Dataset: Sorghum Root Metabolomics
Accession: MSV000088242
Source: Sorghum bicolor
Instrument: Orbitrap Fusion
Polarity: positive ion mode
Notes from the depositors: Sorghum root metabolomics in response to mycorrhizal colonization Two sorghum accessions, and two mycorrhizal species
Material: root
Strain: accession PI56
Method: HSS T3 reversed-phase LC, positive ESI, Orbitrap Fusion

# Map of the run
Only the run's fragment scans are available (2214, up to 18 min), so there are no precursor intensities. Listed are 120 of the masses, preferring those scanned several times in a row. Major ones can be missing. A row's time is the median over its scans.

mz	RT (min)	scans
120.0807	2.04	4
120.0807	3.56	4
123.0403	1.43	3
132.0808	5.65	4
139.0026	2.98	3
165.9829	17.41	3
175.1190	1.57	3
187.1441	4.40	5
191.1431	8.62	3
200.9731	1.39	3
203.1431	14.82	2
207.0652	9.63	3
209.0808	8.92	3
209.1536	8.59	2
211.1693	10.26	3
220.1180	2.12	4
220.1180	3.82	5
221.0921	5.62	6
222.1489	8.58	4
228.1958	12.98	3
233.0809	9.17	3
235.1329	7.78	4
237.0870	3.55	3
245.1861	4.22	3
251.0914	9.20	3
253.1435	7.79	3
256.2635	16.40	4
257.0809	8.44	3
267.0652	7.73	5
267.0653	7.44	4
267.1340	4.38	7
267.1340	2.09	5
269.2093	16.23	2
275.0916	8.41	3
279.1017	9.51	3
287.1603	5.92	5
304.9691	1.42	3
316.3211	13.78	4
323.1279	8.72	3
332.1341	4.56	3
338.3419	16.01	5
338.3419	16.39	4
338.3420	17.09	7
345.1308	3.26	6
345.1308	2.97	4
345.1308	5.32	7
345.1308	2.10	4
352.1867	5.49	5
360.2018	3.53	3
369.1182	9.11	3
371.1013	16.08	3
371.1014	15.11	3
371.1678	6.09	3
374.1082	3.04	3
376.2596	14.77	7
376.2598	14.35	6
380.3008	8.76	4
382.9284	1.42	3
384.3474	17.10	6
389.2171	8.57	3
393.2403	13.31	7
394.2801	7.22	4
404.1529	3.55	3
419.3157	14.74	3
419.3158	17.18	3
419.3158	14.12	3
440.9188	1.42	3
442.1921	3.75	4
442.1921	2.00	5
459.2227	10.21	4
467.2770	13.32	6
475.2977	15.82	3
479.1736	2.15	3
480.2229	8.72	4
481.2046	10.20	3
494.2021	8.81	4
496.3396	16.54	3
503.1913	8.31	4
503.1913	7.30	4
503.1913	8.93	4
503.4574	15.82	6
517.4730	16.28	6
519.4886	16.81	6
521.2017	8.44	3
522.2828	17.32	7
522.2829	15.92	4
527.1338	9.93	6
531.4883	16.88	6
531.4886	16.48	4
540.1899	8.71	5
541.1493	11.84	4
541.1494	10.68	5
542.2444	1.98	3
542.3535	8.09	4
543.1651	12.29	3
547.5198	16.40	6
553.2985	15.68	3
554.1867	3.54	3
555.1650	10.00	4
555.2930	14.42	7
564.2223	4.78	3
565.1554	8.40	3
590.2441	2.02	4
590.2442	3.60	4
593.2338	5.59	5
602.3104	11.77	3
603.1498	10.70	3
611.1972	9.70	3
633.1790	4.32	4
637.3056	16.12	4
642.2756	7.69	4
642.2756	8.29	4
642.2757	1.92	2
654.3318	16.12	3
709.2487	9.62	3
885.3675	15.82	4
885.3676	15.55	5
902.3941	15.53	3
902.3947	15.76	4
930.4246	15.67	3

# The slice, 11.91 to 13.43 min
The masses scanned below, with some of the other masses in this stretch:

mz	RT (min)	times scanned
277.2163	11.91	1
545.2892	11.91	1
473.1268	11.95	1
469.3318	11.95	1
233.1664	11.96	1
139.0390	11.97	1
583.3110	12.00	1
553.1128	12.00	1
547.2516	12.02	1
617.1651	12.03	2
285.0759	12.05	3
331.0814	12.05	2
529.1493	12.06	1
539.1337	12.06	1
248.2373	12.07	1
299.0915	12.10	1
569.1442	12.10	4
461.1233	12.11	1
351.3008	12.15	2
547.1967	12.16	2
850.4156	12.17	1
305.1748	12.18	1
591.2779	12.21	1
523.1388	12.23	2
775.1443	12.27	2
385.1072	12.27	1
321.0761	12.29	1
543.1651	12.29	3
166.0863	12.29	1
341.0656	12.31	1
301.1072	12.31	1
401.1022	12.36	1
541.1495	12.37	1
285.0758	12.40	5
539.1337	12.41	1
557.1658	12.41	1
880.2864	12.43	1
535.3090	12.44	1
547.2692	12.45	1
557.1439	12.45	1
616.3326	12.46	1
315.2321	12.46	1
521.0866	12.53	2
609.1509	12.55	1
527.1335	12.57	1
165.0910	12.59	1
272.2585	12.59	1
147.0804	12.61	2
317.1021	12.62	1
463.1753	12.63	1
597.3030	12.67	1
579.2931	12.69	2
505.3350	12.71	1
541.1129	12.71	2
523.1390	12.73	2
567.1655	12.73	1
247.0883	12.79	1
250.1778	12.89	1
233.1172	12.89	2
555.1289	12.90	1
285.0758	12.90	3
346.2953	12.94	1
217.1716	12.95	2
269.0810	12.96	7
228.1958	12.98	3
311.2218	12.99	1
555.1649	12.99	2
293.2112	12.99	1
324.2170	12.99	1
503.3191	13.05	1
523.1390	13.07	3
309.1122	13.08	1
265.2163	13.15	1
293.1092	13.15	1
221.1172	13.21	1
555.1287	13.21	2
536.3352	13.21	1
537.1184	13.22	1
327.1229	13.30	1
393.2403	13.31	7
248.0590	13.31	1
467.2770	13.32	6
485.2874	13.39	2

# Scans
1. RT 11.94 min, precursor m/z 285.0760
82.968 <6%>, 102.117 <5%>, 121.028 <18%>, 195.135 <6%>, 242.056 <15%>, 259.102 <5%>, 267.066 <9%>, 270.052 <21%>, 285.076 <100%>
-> Ion C16H13O5+, likely [M+H]+ of C16H12O5; structure open. Likely class: Flavonoids.
Fragment ions:
- m/z 121.028 C7H5O2+ (C9H8O3 lost)
- m/z 242.056 C14H10O4+•
- m/z 270.052 C15H10O5+•
- m/z 285.076 C16H13O5+ (precursor)

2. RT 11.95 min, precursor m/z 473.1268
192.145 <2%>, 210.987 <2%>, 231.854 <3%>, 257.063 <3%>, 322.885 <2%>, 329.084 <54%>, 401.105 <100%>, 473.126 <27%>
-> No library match. Ranked ion formulas (unconfirmed): C18H26NaO13+, score 0.76; C24H25O8S+, score 0.22. If right, neutral C18H26O13, [M+Na]+. Under C18H26NaO13+: peaks explained: 401.105 C15H22NaO11+, 329.084 C12H18NaO9+.

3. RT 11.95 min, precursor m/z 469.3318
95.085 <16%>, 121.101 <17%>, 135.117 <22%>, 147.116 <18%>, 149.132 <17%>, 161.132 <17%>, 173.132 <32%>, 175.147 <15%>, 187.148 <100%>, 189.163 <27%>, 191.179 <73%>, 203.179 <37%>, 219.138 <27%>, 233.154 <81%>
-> Composition C30H45O4+; not identified further. Likely class: Prenol lipids.
Fragment ions:
- m/z 95.085 C7H11+
- m/z 121.101 C9H13+
- m/z 135.117 C10H15+
- m/z 147.116 C11H15+
- m/z 149.132 C11H17+
- m/z 161.132 C12H17+
- m/z 173.132 C13H17+
- m/z 175.147 C13H19+
- m/z 187.148 C14H19+
- m/z 189.163 C14H21+
- m/z 191.179 C14H23+
- m/z 203.179 C15H23+
- m/z 219.138 C14H19O2+
- m/z 233.154 C15H21O2+

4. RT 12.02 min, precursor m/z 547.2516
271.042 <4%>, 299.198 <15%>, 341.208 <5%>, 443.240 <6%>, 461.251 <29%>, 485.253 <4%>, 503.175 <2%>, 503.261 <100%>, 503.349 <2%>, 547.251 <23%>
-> Ion C27H40NaO10+, likely [M+Na]+ of C27H40O10; structure open.
Fragment ions:
- m/z 299.198 C18H28NaO2+
- m/z 341.208 C20H30NaO3+
- m/z 461.251 C24H38NaO7+ (C3H2O3 lost)
- m/z 503.261 C26H40NaO8+ (CO2 lost)
- m/z 547.251 C27H40NaO10+ (precursor)

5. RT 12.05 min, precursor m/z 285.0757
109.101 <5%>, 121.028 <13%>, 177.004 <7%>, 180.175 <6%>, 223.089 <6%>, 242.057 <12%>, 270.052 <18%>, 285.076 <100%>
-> Ion C16H13O5+, likely [M+H]+ of C16H12O5; structure open. Likely class: Flavonoids.
Fragment ions:
- m/z 121.028 C7H5O2+ (C9H8O3 lost)
- m/z 242.057 C14H10O4+•
- m/z 270.052 C15H10O5+•
- m/z 285.076 C16H13O5+ (precursor)

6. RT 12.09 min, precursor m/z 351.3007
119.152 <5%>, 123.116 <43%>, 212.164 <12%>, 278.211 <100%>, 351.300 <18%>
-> Ion C21H39N2O2+, likely [M+H]+ of C21H38N2O2; structure open.
Ranked candidates for C21H38N2O2 [M+H]+:
- CCCCCCCCC1CC(=O)N(C2CC(C)(C)NC(C)(C)C2)C1=O (23%)
- CCC1C(=O)N(C2CC(C)(C)NC(C)(C)C2)C(=O)C1C(C)(CC)CC (5%)
- CCC(C)(C)CC1C(=O)N(C2CC(C)(C)NC(C)(C)C2)C(=O)C1(C)C (4%)
- not listed (68%)
Fragment ions:
- m/z 123.116 C9H15+
- m/z 212.164 C12H22NO2+ (C9H17N lost)
- m/z 278.211 C17H28NO2+ (C4H11N lost)
- m/z 351.300 C21H39N2O2+ (precursor)

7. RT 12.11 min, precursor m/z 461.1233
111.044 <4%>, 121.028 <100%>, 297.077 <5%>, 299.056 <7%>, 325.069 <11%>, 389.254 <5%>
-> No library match. Ranked ion formulas (unconfirmed): C21H26NaO8S+, score 0.19.

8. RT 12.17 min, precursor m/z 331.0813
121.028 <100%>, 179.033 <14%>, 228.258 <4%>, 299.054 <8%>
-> Composition C17H15O7+; not identified further.
Fragment ions:
- m/z 121.028 C7H5O2+
- m/z 179.033 C9H7O4+ (C8H8O3 lost)
- m/z 299.054 C16H11O6+ (CH4O lost)

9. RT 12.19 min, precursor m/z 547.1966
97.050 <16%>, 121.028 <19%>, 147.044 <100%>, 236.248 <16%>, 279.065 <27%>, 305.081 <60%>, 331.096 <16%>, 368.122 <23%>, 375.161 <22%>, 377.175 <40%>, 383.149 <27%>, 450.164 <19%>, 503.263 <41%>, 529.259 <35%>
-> Ion formula probably C31H31O9+. This scan alone may not settle the call.

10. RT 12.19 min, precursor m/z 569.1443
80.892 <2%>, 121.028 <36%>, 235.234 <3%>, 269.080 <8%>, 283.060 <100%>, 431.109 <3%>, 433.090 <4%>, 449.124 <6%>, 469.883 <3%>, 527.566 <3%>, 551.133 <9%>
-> Ion C32H25O10+, likely [M+H]+ of C32H24O10; structure open.
Fragment ions:
- m/z 121.028 C7H5O2+
- m/z 269.080 C16H13O4+
- m/z 283.060 C16H11O5+
- m/z 551.133 C32H23O9+ (H2O lost)

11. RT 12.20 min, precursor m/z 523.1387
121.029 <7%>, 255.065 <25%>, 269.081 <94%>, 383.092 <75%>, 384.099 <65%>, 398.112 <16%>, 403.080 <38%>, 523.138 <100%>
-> Ion formula probably C31H23O8+.
Fragment ions:
- m/z 121.029 C7H5O2+
- m/z 255.065 C15H11O4+
- m/z 269.081 C16H13O4+
- m/z 384.099 C24H16O5+•
- m/z 403.080 C23H15O7+ (C8H8O lost)
- m/z 523.138 C31H23O8+ (precursor)

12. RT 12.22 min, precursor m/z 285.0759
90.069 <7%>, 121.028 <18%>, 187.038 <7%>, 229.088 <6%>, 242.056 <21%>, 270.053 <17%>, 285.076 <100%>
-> [M+H]+ of C16H12O5; a weak lead is Genkwanin, COc1cc(O)c2c(=O)cc(-c3ccc(O)cc3)oc2c1 or something close to it.
Ranked candidates for C16H12O5 [M+H]+:
- Genkwanin, COc1cc(O)c2c(=O)cc(-c3ccc(O)cc3)oc2c1 (37%)
- Prunetin, COc1cc(O)c2c(=O)c(-c3ccc(O)cc3)coc2c1 (6%)
- not listed (57%)
Fragment ions:
- m/z 121.028 C7H5O2+ (C9H8O3 lost)
- m/z 187.038 C11H7O3+ (C5H6O2 lost)
- m/z 242.056 C14H10O4+•
- m/z 285.076 C16H13O5+ (precursor)

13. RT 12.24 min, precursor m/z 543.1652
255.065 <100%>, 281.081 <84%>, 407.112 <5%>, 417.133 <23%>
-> Best formula C23H28ClFN4O8 as [M+H]+; not identified further.

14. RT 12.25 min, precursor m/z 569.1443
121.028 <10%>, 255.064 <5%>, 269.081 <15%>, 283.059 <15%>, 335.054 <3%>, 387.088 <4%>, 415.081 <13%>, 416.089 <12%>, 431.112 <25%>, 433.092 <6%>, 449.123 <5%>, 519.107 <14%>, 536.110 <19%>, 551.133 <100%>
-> Ion C32H25O10+, likely [M+H]+ of C32H24O10; structure open.
Fragment ions:
- m/z 121.028 C7H5O2+
- m/z 255.064 C15H11O4+
- m/z 269.081 C16H13O4+
- m/z 283.059 C16H11O5+
- m/z 415.081 C24H15O7+ (C8H10O3 lost)
- m/z 416.089 C24H16O7+•
- m/z 431.112 C25H19O7+ (C7H6O3 lost)
- m/z 449.123 C25H21O8+ (C7H4O2 lost)
- m/z 519.107 C31H19O8+
- m/z 551.133 C32H23O9+ (H2O lost)

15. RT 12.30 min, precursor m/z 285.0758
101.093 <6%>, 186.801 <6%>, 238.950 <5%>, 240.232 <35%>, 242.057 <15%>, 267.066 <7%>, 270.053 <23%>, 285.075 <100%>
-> Ion C16H13O5+, likely [M+H]+ of C16H12O5; structure open.

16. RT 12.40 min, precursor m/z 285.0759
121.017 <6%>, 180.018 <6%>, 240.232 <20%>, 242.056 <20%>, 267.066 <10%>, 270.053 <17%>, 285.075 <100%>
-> Ion C16H13O5+, likely [M+H]+ of C16H12O5; structure open.

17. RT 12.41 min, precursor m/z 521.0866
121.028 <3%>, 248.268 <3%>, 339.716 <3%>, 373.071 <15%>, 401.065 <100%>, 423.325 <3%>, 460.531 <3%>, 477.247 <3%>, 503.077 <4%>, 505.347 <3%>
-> Ion formula probably C30H17O9+.
Fragment ions:
- m/z 373.071 C22H13O6+ (C8H4O3 lost)
- m/z 401.065 C23H13O7+ (C7H4O2 lost)

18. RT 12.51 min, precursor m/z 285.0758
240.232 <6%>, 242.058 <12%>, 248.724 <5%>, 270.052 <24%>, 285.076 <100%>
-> Ion C16H13O5+, likely [M+H]+ of C16H12O5; structure open.
Ranked candidates:
- Acacetin, COc1ccc(-c2cc(=O)c3c(O)cc(O)cc3o2)cc1 as [M+H]+ (30%)
- 2-(3-hydroxy-4-methoxyphenyl)chromenylium-5,7-diol, COc1ccc(-c2ccc3c(O)cc(O)cc3[o+]2)cc1O as [M]+ (5%)
- biochanin A, COc1ccc(-c2coc3cc(O)cc(O)c3c2=O)cc1 as [M+H]+ (4%)
- not listed (61%)
Fragment ions:
- m/z 270.052 C15H10O5+•
- m/z 285.076 C16H13O5+ (precursor)

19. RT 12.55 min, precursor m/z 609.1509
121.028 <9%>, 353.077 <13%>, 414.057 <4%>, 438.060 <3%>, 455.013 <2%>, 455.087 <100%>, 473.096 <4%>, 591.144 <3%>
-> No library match. Ranked ion formulas (unconfirmed): C33H25N2O10+, score 0.14. Low-mass fragments fit 121.028 C7H5O2+.

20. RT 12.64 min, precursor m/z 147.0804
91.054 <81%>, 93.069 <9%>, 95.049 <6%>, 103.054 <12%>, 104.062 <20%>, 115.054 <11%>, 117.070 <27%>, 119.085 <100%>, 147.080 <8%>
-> Tentatively 2,4,6-trimethylbenzoic acid, Cc1cc(C)c(C(=O)O)c(C)c1 (C10H12O2, [M+H-H2O]+). Likely class: Benzene and substituted derivatives.
Ranked candidates for C10H12O2 [M+H-H2O]+:
- 2,4,6-trimethylbenzoic acid, Cc1cc(C)c(C(=O)O)c(C)c1 (53%)
- not listed (47%)
Fragment ions:
- m/z 91.054 C7H7+ (C3H4O lost)
- m/z 93.069 C7H9+ (C3H2O lost)
- m/z 95.049 C6H7O+ (C4H4 lost)
- m/z 103.054 C8H7+ (C2H4O lost)
- m/z 104.062 C8H8+•
- m/z 115.054 C9H7+ (CH4O lost)
- m/z 117.070 C9H9+ (CH2O lost)
- m/z 119.085 C9H11+ (CO lost)
- m/z 147.080 C10H11O+ (precursor)

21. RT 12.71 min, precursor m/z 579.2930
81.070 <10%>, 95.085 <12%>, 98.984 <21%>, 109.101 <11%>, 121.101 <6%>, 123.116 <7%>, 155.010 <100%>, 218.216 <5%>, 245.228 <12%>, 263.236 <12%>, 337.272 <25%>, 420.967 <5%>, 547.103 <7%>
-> Ion formula probably C27H48O11P+. Likely class: Glycerophospholipids.
Fragment ions:
- m/z 81.070 C6H9+
- m/z 95.085 C7H11+
- m/z 98.984 H4O4P+
- m/z 109.101 C8H13+
- m/z 121.101 C9H13+
- m/z 123.116 C9H15+
- m/z 155.010 C3H8O5P+
- m/z 263.236 C18H31O+
- m/z 337.272 C21H37O3+

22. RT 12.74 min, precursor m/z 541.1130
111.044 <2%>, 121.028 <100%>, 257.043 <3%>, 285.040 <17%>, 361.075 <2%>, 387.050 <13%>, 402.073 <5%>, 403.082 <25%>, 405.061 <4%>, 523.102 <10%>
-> Ion C30H21O10+, likely [M+H]+ of C30H20O10; structure open.
Fragment ions:
- m/z 121.028 C7H5O2+
- m/z 523.102 C30H19O9+ (H2O lost)

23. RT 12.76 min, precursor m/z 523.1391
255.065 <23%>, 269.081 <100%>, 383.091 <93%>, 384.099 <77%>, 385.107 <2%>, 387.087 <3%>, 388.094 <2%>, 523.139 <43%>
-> Ion formula probably C31H23O8+.
Fragment ions:
- m/z 255.065 C15H11O4+
- m/z 269.081 C16H13O4+
- m/z 383.091 C24H15O5+ (C7H8O3 lost)
- m/z 523.139 C31H23O8+ (precursor)

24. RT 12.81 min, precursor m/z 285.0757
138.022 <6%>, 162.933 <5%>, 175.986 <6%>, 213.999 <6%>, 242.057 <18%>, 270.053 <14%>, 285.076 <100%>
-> Ion C16H13O5+, likely [M+H]+ of C16H12O5; structure open.

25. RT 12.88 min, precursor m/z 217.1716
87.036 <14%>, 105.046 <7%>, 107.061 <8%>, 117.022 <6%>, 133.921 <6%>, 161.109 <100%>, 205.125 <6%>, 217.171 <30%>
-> Ion formula probably C12H26OP+.
Fragment ions:
- m/z 105.046 C4H10OP+ (C8H16 lost)
- m/z 107.061 C4H12OP+ (C8H14 lost)
- m/z 161.109 C8H18OP+ (C4H8 lost)
- m/z 217.171 C12H26OP+ (precursor)

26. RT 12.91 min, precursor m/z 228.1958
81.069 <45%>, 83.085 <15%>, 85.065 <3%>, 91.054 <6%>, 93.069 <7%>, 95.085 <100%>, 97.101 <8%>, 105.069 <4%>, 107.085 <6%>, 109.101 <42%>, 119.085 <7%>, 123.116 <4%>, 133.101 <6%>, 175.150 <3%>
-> Composition C13H26NO2+; not identified further.
Fragment ions:
- m/z 81.069 C6H9+ (C7H17NO2 lost)
- m/z 83.085 C6H11+ (C7H15NO2 lost)
- m/z 91.054 C7H7+
- m/z 93.069 C7H9+
- m/z 95.085 C7H11+ (C6H15NO2 lost)
- m/z 97.101 C7H13+ (C6H13NO2 lost)
- m/z 107.085 C8H11+
- m/z 109.101 C8H13+ (C5H13NO2 lost)
- m/z 119.085 C9H11+
- m/z 133.101 C10H13+

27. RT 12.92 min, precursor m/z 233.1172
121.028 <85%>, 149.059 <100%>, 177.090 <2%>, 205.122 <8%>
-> Composition C14H17O3+; not identified further. Likely class: Organooxygen compounds.
Fragment ions:
- m/z 121.028 C7H5O2+ (C7H12O lost)
- m/z 149.059 C9H9O2+ (C5H8O lost)
- m/z 205.122 C13H17O2+ (CO lost)

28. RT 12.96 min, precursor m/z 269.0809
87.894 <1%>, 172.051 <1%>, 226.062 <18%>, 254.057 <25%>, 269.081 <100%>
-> Ion C16H13O4+, likely [M+H]+ of C16H12O4; structure open. Likely class: Flavonoids.
Fragment ions:
- m/z 226.062 C14H10O3+•
- m/z 254.057 C15H10O4+•
- m/z 269.081 C16H13O4+ (precursor)

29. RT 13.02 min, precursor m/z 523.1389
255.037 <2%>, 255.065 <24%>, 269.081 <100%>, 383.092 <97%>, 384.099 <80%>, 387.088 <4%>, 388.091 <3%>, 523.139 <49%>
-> Ion formula probably C31H23O8+.

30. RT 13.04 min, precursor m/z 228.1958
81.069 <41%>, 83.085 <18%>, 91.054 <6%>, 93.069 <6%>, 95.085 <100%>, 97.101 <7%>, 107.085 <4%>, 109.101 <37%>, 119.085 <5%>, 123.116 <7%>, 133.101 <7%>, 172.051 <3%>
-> Composition C13H26NO2+; not identified further.
Fragment ions:
- m/z 81.069 C6H9+ (C7H17NO2 lost)
- m/z 83.085 C6H11+ (C7H15NO2 lost)
- m/z 91.054 C7H7+
- m/z 93.069 C7H9+
- m/z 95.085 C7H11+ (C6H15NO2 lost)
- m/z 97.101 C7H13+ (C6H13NO2 lost)
- m/z 109.101 C8H13+ (C5H13NO2 lost)
- m/z 119.085 C9H11+
- m/z 123.116 C9H15+ (C4H11NO2 lost)
- m/z 133.101 C10H13+

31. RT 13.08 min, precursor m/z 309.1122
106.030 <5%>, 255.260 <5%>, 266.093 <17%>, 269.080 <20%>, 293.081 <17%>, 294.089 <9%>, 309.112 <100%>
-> Ion C19H17O4+, likely [M+H]+ of C19H16O4; structure open.
Ranked candidates for C19H16O4 [M+H]+:
- 2-(2-methoxyphenyl)-6-(4-methoxyphenyl)pyran-4-one, COc1ccc(-c2cc(=O)cc(-c3ccccc3OC)o2)cc1 (13%)
- 4-(7-hydroxy-4-oxo-2-propan-2-ylchromen-3-yl)benzaldehyde, CC(C)c1oc2cc(O)ccc2c(=O)c1-c1ccc(C=O)cc1 (5%)
- 3-(7-hydroxy-4-oxo-2-propan-2-ylchromen-3-yl)benzaldehyde, CC(C)c1oc2cc(O)ccc2c(=O)c1-c1cccc(C=O)c1 (3%)
- not listed (79%)
Fragment ions:
- m/z 266.093 C17H14O3+•
- m/z 269.080 C16H13O4+ (C3H4 lost)
- m/z 294.089 C18H14O4+•
- m/z 309.112 C19H17O4+ (precursor)

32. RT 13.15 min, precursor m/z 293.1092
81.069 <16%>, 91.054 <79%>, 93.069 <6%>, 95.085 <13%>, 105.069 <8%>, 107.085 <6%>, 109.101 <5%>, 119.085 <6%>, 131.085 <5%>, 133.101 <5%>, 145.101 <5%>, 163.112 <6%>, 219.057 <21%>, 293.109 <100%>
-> Ion formula probably C19H18OP+.

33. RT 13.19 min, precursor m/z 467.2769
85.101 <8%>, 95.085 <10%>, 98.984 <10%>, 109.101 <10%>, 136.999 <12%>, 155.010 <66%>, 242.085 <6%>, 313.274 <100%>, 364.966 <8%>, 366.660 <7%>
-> Composition C22H44O8P+; not identified further. Likely class: Glycerophospholipids.
Fragment ions:
- m/z 85.101 C6H13+
- m/z 95.085 C7H11+
- m/z 98.984 H4O4P+
- m/z 109.101 C8H13+
- m/z 136.999 C3H6O4P+
- m/z 155.010 C3H8O5P+
- m/z 313.274 C19H37O3+ (C3H7O5P lost)

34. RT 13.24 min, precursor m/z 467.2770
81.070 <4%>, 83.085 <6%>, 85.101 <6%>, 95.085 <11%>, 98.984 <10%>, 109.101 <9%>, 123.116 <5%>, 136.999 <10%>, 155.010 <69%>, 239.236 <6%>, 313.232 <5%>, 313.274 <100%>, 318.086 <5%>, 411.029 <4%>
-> Composition C22H44O8P+; not identified further.
Fragment ions:
- m/z 81.070 C6H9+
- m/z 83.085 C6H11+
- m/z 85.101 C6H13+
- m/z 95.085 C7H11+
- m/z 98.984 H4O4P+
- m/z 109.101 C8H13+
- m/z 123.116 C9H15+
- m/z 136.999 C3H6O4P+
- m/z 155.010 C3H8O5P+
- m/z 239.236 C16H31O+
- m/z 313.274 C19H37O3+ (C3H7O5P lost)

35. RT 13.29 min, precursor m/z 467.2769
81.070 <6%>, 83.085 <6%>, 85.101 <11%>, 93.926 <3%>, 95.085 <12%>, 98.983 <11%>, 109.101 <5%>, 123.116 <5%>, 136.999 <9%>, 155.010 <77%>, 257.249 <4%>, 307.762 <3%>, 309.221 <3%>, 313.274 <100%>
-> Composition C22H44O8P+; not identified further. Likely class: Glycerophospholipids.
Fragment ions:
- m/z 81.070 C6H9+
- m/z 83.085 C6H11+
- m/z 85.101 C6H13+
- m/z 95.085 C7H11+
- m/z 98.983 H4O4P+
- m/z 109.101 C8H13+
- m/z 123.116 C9H15+
- m/z 136.999 C3H6O4P+
- m/z 155.010 C3H8O5P+
- m/z 313.274 C19H37O3+ (C3H7O5P lost)

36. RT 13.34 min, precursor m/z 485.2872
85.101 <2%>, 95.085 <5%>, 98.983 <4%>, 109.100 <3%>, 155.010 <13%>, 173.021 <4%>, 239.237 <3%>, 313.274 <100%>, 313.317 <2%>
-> [M+H]+ of C22H45O9P. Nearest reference: LPG 16:0; the fit is partial. The spectrum gives chain length, not branching or attachment site.
Fragment ions:
- m/z 109.100 C8H13+
- m/z 155.010 C3H8O5P+
- m/z 173.021 C3H10O6P+
- m/z 239.237 C16H31O+
- m/z 313.274 C19H37O3+ (C3H9O6P lost)

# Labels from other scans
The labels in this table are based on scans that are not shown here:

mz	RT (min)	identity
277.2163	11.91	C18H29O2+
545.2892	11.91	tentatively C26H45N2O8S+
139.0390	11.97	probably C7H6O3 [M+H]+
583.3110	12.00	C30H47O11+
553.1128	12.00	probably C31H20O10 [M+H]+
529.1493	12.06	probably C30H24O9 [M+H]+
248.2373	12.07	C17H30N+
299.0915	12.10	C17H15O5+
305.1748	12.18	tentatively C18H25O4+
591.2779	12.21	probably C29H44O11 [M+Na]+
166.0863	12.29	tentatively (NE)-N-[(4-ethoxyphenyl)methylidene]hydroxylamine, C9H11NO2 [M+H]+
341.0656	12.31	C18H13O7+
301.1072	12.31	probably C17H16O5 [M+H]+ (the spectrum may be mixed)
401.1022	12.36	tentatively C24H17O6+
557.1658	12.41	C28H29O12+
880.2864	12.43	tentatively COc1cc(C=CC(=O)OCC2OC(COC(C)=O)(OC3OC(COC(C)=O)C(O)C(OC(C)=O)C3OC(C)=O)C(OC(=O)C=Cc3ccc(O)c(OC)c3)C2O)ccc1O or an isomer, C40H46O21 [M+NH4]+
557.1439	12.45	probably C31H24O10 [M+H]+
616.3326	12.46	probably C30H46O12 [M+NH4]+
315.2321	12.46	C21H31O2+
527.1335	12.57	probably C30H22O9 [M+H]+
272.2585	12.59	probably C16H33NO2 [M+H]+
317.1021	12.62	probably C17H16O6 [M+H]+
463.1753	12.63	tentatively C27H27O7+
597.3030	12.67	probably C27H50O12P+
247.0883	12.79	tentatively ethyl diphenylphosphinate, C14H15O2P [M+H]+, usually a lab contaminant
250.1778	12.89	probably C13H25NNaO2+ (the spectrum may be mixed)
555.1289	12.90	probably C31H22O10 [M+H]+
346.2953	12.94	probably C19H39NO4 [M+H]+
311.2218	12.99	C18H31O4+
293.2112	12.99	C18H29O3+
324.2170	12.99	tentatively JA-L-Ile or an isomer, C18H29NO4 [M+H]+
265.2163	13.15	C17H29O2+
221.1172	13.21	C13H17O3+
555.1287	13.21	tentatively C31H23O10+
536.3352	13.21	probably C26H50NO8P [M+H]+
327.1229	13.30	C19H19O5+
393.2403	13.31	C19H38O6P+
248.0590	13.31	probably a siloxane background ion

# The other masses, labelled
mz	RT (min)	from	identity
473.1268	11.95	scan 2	no label
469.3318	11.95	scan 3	C30H45O4+
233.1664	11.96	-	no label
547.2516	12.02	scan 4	probably C27H40O10 [M+Na]+
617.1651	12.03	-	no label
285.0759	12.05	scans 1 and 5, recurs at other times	probably C16H12O5 [M+H]+ (perhaps background, or a peak's tail)
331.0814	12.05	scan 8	C17H15O7+
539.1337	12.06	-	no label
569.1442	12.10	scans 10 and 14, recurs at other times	probably C32H24O10 [M+H]+ (perhaps background, or a peak's tail)
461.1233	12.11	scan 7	no label
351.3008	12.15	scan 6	probably C21H38N2O2 [M+H]+
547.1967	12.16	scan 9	tentatively C31H31O9+
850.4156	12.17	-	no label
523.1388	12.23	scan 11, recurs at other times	tentatively C31H23O8+ (perhaps background, or a peak's tail)
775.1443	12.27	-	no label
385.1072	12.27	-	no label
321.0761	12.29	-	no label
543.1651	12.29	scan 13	probably C23H28ClFN4O8 [M+H]+
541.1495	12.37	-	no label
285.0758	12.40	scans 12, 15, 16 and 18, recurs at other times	tentatively Genkwanin or an isomer, C16H12O5 [M+H]+ (perhaps background, or a peak's tail)
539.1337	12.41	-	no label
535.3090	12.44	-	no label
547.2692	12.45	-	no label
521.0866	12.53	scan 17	tentatively C30H17O9+
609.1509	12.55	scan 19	no label
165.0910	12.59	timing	probably [M+H]+ of the molecule that gives 147.0804 (tentatively 2,4,6-trimethylbenzoic acid)
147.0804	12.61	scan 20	tentatively 2,4,6-trimethylbenzoic acid, C10H12O2 [M+H-H2O]+
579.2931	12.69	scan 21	tentatively C27H48O11P+
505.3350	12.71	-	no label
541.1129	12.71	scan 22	probably C30H20O10 [M+H]+
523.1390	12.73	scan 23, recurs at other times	tentatively C31H23O8+ (perhaps background, or a peak's tail)
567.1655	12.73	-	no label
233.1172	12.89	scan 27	C14H17O3+
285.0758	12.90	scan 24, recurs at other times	probably C16H12O5 [M+H]+ (perhaps background, or a peak's tail)
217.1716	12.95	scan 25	tentatively C12H26OP+
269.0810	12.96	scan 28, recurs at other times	probably C16H12O4 [M+H]+ (perhaps background, or a peak's tail)
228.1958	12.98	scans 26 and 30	C13H26NO2+
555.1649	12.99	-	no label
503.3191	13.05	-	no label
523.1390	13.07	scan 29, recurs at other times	tentatively C31H23O8+ (perhaps background, or a peak's tail)
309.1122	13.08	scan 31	probably C19H16O4 [M+H]+
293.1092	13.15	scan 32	tentatively C19H18OP+
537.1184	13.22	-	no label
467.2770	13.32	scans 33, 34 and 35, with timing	probably [M+H-H2O]+ of the molecule that gives 485.2874 (tentatively LPG 16:0 or an isomer)
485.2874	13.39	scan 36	tentatively LPG 16:0 or an isomer, C22H45O9P [M+H]+

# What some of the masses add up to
- At 12.61 min, 2 masses probably come from one molecule, tentatively 2,4,6-trimethylbenzoic acid (C10H12O2): 147.0804 [M+H-H2O]+ and 165.0910 [M+H]+.
- At 13.39 min, 2 masses probably come from one molecule, tentatively LPG 16:0 or an isomer (C22H45O9P): 485.2874 [M+H]+ and 467.2770 [M+H-H2O]+.